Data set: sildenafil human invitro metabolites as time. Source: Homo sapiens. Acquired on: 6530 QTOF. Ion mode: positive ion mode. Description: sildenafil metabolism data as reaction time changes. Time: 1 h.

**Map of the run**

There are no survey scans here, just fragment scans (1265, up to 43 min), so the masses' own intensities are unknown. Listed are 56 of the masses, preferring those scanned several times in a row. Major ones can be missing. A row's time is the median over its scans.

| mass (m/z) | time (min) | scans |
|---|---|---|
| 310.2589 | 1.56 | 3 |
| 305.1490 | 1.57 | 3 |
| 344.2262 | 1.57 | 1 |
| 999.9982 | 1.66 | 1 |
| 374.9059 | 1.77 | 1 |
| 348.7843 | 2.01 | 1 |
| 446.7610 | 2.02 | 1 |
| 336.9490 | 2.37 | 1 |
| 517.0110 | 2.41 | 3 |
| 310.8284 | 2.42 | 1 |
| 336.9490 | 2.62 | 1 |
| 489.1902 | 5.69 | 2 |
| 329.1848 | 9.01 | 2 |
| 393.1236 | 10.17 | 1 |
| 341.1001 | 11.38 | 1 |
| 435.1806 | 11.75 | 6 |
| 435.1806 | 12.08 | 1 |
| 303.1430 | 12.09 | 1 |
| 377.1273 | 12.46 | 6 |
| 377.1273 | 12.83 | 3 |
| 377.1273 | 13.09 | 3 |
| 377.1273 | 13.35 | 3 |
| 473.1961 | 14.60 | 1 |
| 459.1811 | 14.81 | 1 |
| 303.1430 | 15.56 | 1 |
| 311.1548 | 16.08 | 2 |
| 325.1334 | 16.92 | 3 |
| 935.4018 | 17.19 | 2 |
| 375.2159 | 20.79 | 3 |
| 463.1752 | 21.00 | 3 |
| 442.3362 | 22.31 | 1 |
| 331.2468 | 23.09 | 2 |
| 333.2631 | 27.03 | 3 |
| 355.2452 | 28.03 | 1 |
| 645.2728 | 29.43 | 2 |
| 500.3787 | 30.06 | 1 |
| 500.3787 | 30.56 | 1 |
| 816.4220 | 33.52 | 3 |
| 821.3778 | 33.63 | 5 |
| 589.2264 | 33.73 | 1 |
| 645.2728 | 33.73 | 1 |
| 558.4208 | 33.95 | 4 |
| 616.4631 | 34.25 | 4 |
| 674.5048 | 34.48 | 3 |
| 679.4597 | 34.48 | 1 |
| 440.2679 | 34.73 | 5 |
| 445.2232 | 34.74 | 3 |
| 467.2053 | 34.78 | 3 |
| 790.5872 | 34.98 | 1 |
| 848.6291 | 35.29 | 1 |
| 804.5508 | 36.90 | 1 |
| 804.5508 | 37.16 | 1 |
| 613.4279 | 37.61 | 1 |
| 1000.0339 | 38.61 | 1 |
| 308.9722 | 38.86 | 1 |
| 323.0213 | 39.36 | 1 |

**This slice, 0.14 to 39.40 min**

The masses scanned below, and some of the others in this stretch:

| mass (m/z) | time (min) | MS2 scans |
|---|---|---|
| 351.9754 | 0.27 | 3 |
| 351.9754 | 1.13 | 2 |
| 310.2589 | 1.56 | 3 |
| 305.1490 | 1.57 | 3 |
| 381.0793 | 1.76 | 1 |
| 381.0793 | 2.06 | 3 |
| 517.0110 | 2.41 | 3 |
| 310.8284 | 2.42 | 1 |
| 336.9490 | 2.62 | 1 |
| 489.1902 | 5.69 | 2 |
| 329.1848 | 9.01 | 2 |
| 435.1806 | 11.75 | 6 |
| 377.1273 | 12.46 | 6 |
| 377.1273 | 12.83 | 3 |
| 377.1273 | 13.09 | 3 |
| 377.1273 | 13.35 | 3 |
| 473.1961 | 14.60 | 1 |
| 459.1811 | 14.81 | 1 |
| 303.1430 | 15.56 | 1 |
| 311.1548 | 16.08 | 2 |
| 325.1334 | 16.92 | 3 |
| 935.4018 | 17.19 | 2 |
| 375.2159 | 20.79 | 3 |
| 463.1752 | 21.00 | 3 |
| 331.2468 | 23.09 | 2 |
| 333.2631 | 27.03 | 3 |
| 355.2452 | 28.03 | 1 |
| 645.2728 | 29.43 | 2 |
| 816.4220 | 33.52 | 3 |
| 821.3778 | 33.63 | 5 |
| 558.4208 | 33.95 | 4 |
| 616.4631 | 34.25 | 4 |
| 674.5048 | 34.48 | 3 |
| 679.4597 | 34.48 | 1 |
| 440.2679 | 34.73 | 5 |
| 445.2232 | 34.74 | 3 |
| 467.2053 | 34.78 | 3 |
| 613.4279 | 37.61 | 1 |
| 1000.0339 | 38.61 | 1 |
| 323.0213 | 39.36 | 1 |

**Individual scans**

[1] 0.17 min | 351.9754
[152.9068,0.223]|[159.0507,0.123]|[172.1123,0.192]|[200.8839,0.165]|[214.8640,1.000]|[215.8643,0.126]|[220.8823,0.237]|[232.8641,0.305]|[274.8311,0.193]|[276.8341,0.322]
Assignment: Reads as inorganic or metal-containing ion.

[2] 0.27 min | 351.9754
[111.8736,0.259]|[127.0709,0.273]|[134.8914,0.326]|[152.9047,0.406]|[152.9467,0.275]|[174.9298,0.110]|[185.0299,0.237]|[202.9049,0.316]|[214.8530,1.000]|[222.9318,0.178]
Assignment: Reads as inorganic or metal-containing ion.

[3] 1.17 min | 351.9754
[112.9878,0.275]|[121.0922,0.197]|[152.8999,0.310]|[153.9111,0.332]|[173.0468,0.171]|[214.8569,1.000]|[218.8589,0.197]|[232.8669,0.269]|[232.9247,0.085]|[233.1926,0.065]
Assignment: Reads as inorganic or metal-containing ion.

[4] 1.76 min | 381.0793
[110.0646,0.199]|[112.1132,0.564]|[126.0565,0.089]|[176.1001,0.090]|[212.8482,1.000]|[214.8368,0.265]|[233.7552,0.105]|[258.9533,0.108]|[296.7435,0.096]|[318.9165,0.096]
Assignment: Reads as inorganic or metal-containing ion. This scan alone may not settle the call.

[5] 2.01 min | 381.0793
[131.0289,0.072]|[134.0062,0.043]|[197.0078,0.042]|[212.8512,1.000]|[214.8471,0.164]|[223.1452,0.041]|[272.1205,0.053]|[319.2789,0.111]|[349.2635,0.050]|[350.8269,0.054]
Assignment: Reads as inorganic or metal-containing ion. This scan alone may not settle the call.

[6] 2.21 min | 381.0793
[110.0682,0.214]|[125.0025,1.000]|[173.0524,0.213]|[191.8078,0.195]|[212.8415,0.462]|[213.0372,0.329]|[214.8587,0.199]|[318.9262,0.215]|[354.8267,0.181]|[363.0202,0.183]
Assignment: Reads as inorganic or metal-containing ion. This scan alone may not settle the call.

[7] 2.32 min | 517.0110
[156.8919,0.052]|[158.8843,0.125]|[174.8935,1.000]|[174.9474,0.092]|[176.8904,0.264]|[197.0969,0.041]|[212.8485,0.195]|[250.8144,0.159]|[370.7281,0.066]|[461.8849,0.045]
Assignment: Reads as inorganic or metal-containing ion.

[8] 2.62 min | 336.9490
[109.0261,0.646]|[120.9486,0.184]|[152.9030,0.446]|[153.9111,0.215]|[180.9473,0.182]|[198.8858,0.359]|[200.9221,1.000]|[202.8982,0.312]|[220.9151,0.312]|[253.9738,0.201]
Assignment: Reads as inorganic or metal-containing ion.

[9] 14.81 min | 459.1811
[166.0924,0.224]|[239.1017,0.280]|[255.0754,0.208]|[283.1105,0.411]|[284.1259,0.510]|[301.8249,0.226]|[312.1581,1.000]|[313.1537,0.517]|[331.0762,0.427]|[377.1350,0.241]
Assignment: Tentative composition C21H27N6O4S+. This scan alone may not settle the call.

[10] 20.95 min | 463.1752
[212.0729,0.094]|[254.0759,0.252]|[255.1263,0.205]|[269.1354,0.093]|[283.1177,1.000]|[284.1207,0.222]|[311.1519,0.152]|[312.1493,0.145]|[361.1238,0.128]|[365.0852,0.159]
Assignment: Tentative composition C20H27N6O5S+. This scan alone may not settle the call.
Structure candidates for C20H26N6O5S [M+H]+, most likely first:
  CCCc1nc(C)c2c(=O)[nH]c(-c3cc(S(=O)(=O)NCCNC=O)ccc3OCC)nn12 (in silico): 0.10
  something else: 0.90

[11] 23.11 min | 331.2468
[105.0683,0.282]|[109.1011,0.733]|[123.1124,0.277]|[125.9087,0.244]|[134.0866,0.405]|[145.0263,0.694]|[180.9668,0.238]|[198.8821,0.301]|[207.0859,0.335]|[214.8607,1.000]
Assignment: Tentative composition C18H35O5+. This scan alone may not settle the call. Much of the strong signal is not assigned to this ion.

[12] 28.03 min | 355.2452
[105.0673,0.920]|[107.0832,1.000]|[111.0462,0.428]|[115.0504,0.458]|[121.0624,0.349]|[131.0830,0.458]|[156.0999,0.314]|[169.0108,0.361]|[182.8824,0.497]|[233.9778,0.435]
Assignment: Tentative composition C20H35O5+. This scan alone may not settle the call. Much of the strong signal is not assigned to this ion.

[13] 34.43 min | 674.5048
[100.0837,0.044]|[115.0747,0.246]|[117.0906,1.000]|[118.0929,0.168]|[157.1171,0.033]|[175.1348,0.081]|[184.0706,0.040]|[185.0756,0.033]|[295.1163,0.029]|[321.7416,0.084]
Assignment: [M+NH4]+ of C33H68O12; best candidate, uncertain: PPG (11), CC(O)COC(C)COC(C)COC(C)COC(C)COC(C)COC(C)COC(C)COC(C)COC(C)COC(C)CO. Likely class: Organooxygen compounds. This scan alone may not settle the call.
Structure candidates for C33H68O12 [M+NH4]+, most likely first:
  PPG (11), CC(O)COC(C)COC(C)COC(C)COC(C)COC(C)COC(C)COC(C)COC(C)COC(C)COC(C)CO: 0.63
  something else: 0.37

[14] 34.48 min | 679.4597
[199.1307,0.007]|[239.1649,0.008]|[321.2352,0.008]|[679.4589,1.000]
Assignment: Elutes with scan 13, and the two masses fit one molecule, C33H68O12, as [M+NH4]+ there and [M+Na]+ here. [M+Na]+ of C33H68O12; best candidate, uncertain: PPG (11), CC(O)COC(C)COC(C)COC(C)COC(C)COC(C)COC(C)COC(C)COC(C)COC(C)COC(C)CO. Likely class: Organooxygen compounds. This ion alone may not settle the call.

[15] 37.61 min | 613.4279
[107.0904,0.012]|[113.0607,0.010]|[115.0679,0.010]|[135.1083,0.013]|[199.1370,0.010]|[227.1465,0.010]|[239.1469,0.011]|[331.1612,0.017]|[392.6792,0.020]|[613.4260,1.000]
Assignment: Tentative composition C32H62NaO9+. This ion alone may not settle the call.

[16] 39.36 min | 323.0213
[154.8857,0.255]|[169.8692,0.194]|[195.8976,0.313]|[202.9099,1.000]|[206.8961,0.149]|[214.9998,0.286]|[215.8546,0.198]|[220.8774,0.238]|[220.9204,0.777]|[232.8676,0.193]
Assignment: Reads as inorganic or metal-containing ion.

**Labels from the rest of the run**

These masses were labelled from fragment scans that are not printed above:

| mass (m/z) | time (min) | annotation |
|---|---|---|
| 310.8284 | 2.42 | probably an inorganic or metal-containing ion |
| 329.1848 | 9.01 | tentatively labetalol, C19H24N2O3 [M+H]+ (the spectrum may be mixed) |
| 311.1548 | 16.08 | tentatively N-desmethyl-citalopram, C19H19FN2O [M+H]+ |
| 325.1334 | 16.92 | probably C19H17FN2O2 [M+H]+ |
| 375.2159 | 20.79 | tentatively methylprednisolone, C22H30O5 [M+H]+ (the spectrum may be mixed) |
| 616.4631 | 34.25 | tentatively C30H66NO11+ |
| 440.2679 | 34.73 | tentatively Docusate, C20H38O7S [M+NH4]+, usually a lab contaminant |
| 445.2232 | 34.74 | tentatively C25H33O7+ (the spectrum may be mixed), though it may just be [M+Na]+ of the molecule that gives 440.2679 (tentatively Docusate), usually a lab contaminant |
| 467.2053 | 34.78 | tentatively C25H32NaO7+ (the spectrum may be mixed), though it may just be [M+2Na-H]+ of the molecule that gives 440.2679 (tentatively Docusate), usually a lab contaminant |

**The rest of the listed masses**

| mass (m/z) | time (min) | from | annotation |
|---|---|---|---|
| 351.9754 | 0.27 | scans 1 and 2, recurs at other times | probably an inorganic or metal-containing ion (perhaps background, or a peak's tail) |
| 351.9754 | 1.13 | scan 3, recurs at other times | probably an inorganic or metal-containing ion (perhaps background, or a peak's tail) |
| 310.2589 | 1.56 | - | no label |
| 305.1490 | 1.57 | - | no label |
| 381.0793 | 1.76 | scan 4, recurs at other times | probably an inorganic or metal-containing ion (perhaps background, or a peak's tail) |
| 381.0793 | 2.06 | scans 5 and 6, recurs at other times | probably an inorganic or metal-containing ion (perhaps background, or a peak's tail) |
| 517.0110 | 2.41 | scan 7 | probably an inorganic or metal-containing ion |
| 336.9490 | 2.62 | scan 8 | probably an inorganic or metal-containing ion |
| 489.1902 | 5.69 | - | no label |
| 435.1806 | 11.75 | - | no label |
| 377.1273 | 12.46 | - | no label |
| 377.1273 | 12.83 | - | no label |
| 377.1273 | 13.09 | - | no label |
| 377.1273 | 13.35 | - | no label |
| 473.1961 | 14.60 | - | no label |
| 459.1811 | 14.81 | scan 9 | tentatively C21H27N6O4S+ |
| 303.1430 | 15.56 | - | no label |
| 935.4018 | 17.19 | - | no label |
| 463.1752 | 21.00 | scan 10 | tentatively C20H27N6O5S+ |
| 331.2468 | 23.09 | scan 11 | tentatively C18H35O5+ (the spectrum may be mixed) |
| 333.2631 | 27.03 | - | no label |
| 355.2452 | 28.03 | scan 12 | tentatively C20H35O5+ (the spectrum may be mixed) |
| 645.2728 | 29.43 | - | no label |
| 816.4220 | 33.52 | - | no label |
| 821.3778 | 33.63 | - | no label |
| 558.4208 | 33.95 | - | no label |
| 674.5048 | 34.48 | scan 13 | tentatively PPG (11), C33H68O12 [M+NH4]+, usually a lab contaminant |
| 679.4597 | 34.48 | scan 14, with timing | probably [M+Na]+ of the molecule that gives 674.5048 (tentatively PPG (11)), usually a lab contaminant |
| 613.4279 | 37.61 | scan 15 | tentatively C32H62NaO9+ |
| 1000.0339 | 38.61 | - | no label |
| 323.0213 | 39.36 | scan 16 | probably an inorganic or metal-containing ion |

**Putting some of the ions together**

- At 34.48 min, 2 masses probably come from one molecule, tentatively PPG (11) (C33H68O12), usually a lab contaminant: 674.5048 [M+NH4]+ and 679.4597 [M+Na]+.